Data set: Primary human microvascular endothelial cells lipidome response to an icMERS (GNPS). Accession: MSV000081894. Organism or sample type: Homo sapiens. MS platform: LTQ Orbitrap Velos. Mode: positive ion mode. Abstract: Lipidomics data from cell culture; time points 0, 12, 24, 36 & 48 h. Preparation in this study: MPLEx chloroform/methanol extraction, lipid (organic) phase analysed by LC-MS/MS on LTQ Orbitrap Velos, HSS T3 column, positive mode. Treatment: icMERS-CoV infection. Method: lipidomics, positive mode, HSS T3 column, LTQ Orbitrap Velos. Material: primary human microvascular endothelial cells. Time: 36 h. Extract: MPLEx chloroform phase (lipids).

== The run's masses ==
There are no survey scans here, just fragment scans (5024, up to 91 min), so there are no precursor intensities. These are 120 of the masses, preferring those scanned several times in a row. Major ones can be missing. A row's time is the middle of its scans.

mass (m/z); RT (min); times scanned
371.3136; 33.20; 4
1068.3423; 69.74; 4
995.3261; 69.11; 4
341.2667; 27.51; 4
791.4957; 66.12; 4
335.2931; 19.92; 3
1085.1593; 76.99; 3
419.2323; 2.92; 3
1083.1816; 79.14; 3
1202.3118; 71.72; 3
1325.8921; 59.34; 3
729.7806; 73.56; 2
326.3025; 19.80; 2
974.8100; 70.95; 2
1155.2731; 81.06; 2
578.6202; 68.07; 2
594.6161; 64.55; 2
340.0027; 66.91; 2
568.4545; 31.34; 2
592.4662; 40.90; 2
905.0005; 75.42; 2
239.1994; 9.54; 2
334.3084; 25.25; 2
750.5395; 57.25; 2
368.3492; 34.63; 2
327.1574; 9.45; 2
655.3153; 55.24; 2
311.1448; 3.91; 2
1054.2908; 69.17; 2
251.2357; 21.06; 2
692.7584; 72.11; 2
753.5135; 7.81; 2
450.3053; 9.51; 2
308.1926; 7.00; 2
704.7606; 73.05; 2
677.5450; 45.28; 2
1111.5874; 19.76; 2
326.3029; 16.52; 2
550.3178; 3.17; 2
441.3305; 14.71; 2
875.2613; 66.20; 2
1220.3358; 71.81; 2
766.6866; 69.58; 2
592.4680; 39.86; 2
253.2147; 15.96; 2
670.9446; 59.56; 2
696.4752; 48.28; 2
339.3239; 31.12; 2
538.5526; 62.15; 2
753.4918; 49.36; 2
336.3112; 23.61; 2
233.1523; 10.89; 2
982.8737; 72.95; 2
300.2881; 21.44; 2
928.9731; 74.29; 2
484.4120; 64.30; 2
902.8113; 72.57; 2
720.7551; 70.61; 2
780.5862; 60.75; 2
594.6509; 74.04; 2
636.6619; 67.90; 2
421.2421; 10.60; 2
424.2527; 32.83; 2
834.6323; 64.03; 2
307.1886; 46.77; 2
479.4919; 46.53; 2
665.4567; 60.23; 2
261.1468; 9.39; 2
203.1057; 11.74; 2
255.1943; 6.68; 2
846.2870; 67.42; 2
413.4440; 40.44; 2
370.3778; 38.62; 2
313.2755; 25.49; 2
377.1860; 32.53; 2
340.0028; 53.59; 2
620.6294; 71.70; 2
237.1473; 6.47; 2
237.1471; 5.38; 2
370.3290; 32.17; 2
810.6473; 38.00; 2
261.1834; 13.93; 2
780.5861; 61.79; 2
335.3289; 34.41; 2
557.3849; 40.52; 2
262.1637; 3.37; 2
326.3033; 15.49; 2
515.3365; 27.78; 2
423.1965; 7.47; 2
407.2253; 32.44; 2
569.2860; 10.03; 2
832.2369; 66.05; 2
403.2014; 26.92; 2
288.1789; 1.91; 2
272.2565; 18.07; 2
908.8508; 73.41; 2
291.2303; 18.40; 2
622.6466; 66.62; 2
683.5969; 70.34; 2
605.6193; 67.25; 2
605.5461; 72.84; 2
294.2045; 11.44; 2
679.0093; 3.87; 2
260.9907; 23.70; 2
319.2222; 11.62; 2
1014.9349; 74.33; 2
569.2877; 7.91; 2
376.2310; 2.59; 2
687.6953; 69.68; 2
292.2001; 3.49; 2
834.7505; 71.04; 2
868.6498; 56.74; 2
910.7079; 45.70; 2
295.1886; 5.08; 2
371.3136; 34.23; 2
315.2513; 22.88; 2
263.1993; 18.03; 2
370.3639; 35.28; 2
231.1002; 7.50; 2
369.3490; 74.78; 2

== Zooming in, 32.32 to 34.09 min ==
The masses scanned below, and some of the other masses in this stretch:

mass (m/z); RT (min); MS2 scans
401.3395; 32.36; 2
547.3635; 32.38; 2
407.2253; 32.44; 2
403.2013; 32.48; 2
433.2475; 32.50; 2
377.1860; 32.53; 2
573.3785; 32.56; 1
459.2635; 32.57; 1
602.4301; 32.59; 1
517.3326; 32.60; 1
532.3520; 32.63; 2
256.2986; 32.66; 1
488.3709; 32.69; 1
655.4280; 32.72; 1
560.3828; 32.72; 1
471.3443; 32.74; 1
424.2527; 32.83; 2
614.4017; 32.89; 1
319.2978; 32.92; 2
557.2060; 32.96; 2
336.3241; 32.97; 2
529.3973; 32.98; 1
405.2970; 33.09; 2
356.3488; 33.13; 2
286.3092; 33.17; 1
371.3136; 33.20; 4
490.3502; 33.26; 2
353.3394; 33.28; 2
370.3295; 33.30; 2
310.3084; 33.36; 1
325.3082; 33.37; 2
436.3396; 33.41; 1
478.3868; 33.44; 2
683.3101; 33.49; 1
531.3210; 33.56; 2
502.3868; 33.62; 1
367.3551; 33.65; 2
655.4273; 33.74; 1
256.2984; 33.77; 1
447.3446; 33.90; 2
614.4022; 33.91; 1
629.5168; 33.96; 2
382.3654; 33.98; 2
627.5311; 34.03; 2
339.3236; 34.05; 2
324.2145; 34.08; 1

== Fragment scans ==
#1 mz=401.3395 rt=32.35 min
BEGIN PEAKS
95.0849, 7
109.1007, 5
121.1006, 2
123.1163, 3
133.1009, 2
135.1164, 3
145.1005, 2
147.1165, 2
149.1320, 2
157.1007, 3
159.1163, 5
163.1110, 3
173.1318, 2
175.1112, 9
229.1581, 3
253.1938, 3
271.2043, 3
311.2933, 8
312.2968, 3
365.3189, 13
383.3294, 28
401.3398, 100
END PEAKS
The ion is C27H45O2+. (p = 1.00). Class: Steroids and steroid derivatives.
Annotated peaks: 95.0849 = C7H11+; 109.1007 = C8H13+; 121.1006 = C9H13+; 123.1163 = C9H15+; 133.1009 = C10H13+; 135.1164 = C10H15+; 145.1005 = C11H13+; 147.1165 = C11H15+; 149.1320 = C11H17+; 157.1007 = C12H13+; 159.1163 = C12H15+; 163.1110 = C11H15O+; 173.1318 = C13H17+; 175.1112 = C12H15O+; 229.1581 = C16H21O+; 271.2043 = C19H27O+; 311.2933 = C20H39O2+ (loss of C7H6); 365.3189 = C27H41+ (loss of 2 H2O); 383.3294 = C27H43O+ (loss of H2O); 401.3398 = precursor

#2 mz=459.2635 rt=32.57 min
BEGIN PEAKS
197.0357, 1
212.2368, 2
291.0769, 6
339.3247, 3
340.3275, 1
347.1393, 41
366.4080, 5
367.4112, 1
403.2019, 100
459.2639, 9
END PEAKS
Best ion formula, uncertain: C27H40O4P+. (p = 0.54).
Annotated peaks: 291.0769 = C15H16O4P+; 347.1393 = C19H24O4P+; 403.2019 = C23H32O4P+ (loss of C4H8); 459.2639 = precursor

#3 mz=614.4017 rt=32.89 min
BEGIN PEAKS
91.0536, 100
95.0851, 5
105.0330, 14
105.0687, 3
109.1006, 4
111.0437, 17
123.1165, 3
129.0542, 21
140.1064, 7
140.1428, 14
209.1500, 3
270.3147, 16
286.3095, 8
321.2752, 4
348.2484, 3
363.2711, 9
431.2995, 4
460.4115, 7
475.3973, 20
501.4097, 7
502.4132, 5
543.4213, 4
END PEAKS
By mass alone: 140.1428 C9H18N+, 140.1064 C8H14NO+, 129.0542 C6H9O3+, 111.0437 C6H7O2+, 95.0851 C7H11+, 91.0536 C7H7+. Often a marker: 91.0536 (benzyl or tropylium); isomers are possible.

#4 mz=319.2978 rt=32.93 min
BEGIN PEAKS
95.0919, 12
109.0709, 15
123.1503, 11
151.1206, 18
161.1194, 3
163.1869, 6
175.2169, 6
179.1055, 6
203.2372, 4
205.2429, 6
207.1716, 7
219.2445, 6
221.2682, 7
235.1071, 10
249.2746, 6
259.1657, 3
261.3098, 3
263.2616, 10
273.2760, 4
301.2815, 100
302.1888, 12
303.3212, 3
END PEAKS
The ion is C22H39O+. This scan alone may not settle the call. Some main peaks are unassigned, so the spectrum may be mixed.

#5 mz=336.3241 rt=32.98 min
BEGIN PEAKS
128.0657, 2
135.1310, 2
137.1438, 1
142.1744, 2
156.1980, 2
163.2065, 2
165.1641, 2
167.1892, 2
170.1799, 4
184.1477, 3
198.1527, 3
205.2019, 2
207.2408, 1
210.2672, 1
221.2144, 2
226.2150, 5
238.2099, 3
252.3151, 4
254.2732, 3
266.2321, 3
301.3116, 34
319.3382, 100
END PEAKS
The ion is C22H42NO+. This scan alone may not settle the call. Some main peaks are unassigned, so the spectrum may be mixed.

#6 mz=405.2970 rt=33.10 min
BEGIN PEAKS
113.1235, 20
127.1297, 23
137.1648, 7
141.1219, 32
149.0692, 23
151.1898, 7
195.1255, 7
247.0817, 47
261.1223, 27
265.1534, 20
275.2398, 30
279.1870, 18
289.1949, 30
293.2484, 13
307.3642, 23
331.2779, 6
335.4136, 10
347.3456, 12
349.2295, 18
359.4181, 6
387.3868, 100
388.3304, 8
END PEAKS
The ion is C25H41O4+. This scan alone may not settle the call. Some main peaks are unassigned, so the spectrum may be mixed.

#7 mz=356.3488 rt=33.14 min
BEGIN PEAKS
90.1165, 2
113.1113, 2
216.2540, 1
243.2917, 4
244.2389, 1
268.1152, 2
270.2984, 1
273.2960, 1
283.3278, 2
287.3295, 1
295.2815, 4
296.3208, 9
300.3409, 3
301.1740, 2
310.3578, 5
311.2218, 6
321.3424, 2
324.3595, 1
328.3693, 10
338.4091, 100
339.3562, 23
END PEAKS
Best ion formula, uncertain: C22H46NO2+. This scan alone may not settle the call. Some main peaks are unassigned, so the spectrum may be mixed.

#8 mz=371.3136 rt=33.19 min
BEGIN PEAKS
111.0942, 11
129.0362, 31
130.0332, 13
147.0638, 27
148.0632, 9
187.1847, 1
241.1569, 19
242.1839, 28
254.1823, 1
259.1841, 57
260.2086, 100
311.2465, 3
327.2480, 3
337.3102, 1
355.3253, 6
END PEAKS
The ion is C22H43O4+. This scan alone may not settle the call. Some main peaks are unassigned, so the spectrum may be mixed.

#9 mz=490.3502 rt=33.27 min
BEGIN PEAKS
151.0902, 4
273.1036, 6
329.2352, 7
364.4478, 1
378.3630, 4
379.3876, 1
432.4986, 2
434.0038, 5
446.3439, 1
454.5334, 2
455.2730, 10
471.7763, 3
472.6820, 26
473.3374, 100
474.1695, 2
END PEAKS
Best ion formula, uncertain: C29H48NO5+. This scan alone may not settle the call. Some main peaks are unassigned, so the spectrum may be mixed.

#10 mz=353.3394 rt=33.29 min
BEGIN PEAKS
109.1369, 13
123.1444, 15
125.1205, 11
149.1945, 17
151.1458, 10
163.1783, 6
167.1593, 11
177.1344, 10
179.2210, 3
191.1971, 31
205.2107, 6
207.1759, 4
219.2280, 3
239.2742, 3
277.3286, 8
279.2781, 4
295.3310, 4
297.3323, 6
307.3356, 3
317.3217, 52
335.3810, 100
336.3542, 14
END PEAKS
The ion is C23H45O2+. This scan alone may not settle the call. Some main peaks are unassigned, so the spectrum may be mixed.

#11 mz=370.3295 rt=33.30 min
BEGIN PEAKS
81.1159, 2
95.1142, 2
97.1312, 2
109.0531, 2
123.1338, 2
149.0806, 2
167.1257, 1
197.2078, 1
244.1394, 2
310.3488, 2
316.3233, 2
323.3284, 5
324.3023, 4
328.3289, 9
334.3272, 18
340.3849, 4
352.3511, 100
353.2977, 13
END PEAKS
Best ion formula, uncertain: C22H44NO3+. This scan alone may not settle the call. Some main peaks are unassigned, so the spectrum may be mixed.

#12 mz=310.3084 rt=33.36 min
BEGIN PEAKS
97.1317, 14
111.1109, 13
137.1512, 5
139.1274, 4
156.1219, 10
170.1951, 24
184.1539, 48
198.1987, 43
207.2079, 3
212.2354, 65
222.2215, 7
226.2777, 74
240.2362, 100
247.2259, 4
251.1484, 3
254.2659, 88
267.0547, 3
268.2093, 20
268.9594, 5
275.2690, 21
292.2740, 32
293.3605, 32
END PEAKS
Best ion formula, uncertain: C20H40NO+. This scan alone may not settle the call.

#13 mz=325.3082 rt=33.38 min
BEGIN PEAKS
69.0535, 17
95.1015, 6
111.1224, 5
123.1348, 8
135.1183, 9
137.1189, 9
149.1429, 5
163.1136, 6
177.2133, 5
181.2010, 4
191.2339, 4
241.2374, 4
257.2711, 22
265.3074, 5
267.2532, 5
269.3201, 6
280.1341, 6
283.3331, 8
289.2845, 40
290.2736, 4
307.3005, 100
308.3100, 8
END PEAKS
The ion is C21H41O2+. This scan alone may not settle the call.

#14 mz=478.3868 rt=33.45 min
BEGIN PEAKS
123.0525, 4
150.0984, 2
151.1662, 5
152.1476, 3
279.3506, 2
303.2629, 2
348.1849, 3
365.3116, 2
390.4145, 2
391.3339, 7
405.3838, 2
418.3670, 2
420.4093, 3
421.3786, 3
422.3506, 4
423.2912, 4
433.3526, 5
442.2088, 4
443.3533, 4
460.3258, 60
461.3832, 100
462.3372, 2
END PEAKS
Best ion formula, uncertain: C29H52NO4+. (p = 0.86).
Annotated peaks: 461.3832 = C29H51NO3+•

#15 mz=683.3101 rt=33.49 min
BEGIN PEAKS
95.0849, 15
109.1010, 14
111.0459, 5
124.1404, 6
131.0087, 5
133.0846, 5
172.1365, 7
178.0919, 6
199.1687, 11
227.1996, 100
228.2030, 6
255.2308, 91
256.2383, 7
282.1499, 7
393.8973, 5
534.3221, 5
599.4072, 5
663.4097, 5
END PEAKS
By mass alone: 109.1010 C8H13+, 95.0849 C7H11+.

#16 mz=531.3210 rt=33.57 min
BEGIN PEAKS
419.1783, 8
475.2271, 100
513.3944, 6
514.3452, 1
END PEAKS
Best ion formula, uncertain: C34H39N6+. This scan alone may not settle the call. Some main peaks are unassigned, so the spectrum may be mixed.

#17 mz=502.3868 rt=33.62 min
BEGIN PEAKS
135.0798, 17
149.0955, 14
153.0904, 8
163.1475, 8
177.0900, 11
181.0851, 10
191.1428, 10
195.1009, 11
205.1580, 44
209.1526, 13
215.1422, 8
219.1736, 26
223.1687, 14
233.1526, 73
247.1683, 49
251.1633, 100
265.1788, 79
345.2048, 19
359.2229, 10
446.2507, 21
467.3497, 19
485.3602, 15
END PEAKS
The ion is best explained as C31H52NO4+.
Annotated peaks: 135.0798 = C9H11O+; 149.0955 = C10H13O+; 153.0904 = C9H13O2+; 163.1475 = C12H19+; 177.0900 = C11H13O2+; 181.0851 = C10H13O3+; 191.1428 = C13H19O+; 195.1009 = C11H15O3+; 205.1580 = C14H21O+; 209.1526 = C13H21O2+; 215.1422 = C15H19O+; 219.1736 = C15H23O+; 223.1687 = C14H23O2+; 233.1526 = C15H21O2+; 247.1683 = C16H23O2+; 251.1633 = C15H23O3+; 265.1788 = C16H25O3+; 345.2048 = C21H29O4+; 467.3497 = C31H47O3+ (loss of H2O + NH3); 485.3602 = C31H49O4+ (loss of NH3)

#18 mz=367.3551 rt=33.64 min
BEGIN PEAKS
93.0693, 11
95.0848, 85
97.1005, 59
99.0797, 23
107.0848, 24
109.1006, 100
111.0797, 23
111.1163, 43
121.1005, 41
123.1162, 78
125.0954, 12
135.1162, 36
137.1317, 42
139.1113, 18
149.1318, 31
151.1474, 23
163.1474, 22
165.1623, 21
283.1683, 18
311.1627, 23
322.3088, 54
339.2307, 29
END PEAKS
C24H47O2+; most likely C24H46O2 as [M+H]+. No structure assigned. (p = 0.83).
Annotated peaks: 93.0693 = C7H9+; 95.0848 = C7H11+; 97.1005 = C7H13+; 99.0797 = C6H11O+; 107.0848 = C8H11+; 109.1006 = C8H13+; 111.0797 = C7H11O+; 111.1163 = C8H15+; 121.1005 = C9H13+; 123.1162 = C9H15+; 125.0954 = C8H13O+; 135.1162 = C10H15+; 137.1317 = C10H17+; 139.1113 = C9H15O+; 149.1318 = C11H17+; 151.1474 = C11H19+; 163.1474 = C12H19+; 165.1623 = C12H21+

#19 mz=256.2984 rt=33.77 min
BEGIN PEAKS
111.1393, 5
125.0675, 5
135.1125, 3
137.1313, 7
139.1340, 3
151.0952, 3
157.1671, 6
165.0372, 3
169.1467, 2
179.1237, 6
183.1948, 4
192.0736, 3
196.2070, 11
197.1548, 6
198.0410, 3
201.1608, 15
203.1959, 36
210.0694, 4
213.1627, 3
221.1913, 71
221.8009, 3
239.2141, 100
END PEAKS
Best ion formula, uncertain: C17H38N+. This scan alone may not settle the call.

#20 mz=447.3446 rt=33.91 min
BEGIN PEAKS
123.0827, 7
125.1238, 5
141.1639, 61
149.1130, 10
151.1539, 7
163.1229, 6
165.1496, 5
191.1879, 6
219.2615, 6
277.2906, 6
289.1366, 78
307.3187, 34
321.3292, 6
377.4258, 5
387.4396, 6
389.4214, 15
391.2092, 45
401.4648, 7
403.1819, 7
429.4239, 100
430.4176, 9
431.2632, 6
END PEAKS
Best ion formula, uncertain: C28H47O4+. Some main peaks are unassigned, so the spectrum may be mixed.

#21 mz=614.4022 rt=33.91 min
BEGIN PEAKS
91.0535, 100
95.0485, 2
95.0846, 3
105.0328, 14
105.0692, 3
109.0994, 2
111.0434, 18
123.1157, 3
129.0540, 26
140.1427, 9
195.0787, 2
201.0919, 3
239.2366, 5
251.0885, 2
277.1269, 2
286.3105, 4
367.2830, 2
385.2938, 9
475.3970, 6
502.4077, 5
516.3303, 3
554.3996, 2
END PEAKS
C36H56NO7+; most likely C36H52O7 as [M+NH4]+. No structure assigned. (p = 0.86).
Annotated peaks: 91.0535 = C7H7+; 105.0328 = C7H5O+; 111.0434 = C6H7O2+; 129.0540 = C6H9O3+; 239.2366 = C16H31O+; 385.2938 = C22H41O5+
Ranked candidates for C36H52O7 [M+NH4]+: CCCCCCCCCCCCCCCC(=O)OCC(O)C1OC(c2ccccc2)OC2COC(c3ccccc3)OC21, p=18%; CC(C)CCCCCCCCCCCCC(=O)OCC(O)C1OC(c2ccccc2)OC2COC(c3ccccc3)OC21, p=10%; something else, p=72%

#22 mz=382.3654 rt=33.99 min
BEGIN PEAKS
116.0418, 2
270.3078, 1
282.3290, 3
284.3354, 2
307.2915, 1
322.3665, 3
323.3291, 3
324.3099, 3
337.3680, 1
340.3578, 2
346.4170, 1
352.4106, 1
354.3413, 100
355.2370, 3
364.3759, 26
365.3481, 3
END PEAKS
The ion is C24H48NO2+. This scan alone may not settle the call. Some main peaks are unassigned, so the spectrum may be mixed.

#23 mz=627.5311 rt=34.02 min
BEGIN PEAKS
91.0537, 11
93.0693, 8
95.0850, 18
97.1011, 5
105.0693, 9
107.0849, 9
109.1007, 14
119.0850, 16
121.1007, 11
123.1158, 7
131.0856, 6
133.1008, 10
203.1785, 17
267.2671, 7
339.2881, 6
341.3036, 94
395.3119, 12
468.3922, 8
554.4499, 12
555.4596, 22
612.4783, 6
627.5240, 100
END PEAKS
Tentative formulas, best first: C41H71O4+, score 0.67. If right, neutral C41H70O4, [M+H]+. If C41H71O4+: fragments: 341.3036 C21H41O3+, 339.2881 C21H39O3+, 267.2671 C18H35O+, 203.1785 C15H23+, 133.1008 C10H13+, 131.0856 C10H11+, 123.1158 C9H15+, 121.1007 C9H13+, 119.0850 C9H11+, 109.1007 C8H13+, 107.0849 C8H11+, 105.0693 C8H9+, 97.1011 C7H13+, 95.0850 C7H11+, 93.0693 C7H9+, 91.0537 C7H7+.

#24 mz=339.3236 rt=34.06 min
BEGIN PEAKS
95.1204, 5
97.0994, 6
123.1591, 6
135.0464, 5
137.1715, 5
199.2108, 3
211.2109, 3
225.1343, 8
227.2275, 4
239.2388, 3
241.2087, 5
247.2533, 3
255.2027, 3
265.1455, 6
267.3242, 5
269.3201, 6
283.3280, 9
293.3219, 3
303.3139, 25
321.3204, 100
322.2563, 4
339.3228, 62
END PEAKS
Best ion formula, uncertain: C22H43O2+. Some main peaks are unassigned, so the spectrum may be mixed.

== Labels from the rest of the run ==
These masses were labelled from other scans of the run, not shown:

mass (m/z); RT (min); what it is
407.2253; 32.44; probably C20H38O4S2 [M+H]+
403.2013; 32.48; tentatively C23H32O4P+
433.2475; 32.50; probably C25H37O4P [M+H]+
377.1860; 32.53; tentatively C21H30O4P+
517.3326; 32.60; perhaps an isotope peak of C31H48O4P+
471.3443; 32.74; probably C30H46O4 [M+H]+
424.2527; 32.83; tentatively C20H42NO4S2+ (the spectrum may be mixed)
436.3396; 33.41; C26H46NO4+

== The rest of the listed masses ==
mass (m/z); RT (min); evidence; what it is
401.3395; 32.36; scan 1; C27H45O2+
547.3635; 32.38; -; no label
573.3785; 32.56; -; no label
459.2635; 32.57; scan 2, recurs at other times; tentatively C27H40O4P+ (perhaps background, or a peak's tail)
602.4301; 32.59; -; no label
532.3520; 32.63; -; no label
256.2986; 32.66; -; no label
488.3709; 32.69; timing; probably [M+NH4]+ of the molecule that gives 471.3443 (C30H46O4)
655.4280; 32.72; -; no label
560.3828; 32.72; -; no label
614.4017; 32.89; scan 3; no label
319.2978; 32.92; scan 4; probably C22H39O+ (the spectrum may be mixed)
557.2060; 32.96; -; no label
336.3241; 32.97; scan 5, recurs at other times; probably C22H42NO+ (the spectrum may be mixed) (perhaps background, or a peak's tail)
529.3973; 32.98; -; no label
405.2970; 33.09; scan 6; probably C25H41O4+ (the spectrum may be mixed)
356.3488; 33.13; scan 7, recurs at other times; tentatively C22H46NO2+ (the spectrum may be mixed) (perhaps background, or a peak's tail)
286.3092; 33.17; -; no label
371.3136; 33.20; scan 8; probably C22H43O4+ (the spectrum may be mixed)
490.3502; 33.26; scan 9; tentatively C29H48NO5+ (the spectrum may be mixed)
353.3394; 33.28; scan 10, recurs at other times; probably C23H45O2+ (the spectrum may be mixed) (perhaps background, or a peak's tail)
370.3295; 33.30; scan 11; tentatively C22H44NO3+ (the spectrum may be mixed)
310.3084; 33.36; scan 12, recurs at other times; tentatively C20H40NO+ (perhaps background, or a peak's tail)
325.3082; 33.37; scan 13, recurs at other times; probably C21H41O2+ (perhaps background, or a peak's tail)
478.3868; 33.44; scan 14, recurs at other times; tentatively C29H52NO4+ (perhaps background, or a peak's tail)
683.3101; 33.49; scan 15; no label
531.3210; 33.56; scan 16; tentatively C34H39N6+ (the spectrum may be mixed)
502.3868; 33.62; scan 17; C31H52NO4+
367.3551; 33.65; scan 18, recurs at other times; probably C24H46O2 [M+H]+ (perhaps background, or a peak's tail)
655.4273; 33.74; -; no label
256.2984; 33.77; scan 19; tentatively C17H38N+
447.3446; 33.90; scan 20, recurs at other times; tentatively C28H47O4+ (the spectrum may be mixed) (perhaps background, or a peak's tail)
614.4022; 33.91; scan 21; probably C36H52O7 [M+NH4]+
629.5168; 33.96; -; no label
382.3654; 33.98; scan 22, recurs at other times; probably C24H48NO2+ (the spectrum may be mixed) (perhaps background, or a peak's tail)
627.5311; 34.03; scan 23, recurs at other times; no label (perhaps background, or a peak's tail)
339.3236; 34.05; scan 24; tentatively C22H43O2+ (the spectrum may be mixed)
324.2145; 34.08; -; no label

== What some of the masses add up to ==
- At 32.74 min, 2 masses probably come from one molecule, C30H46O4: 471.3443 [M+H]+ and 488.3709 [M+NH4]+.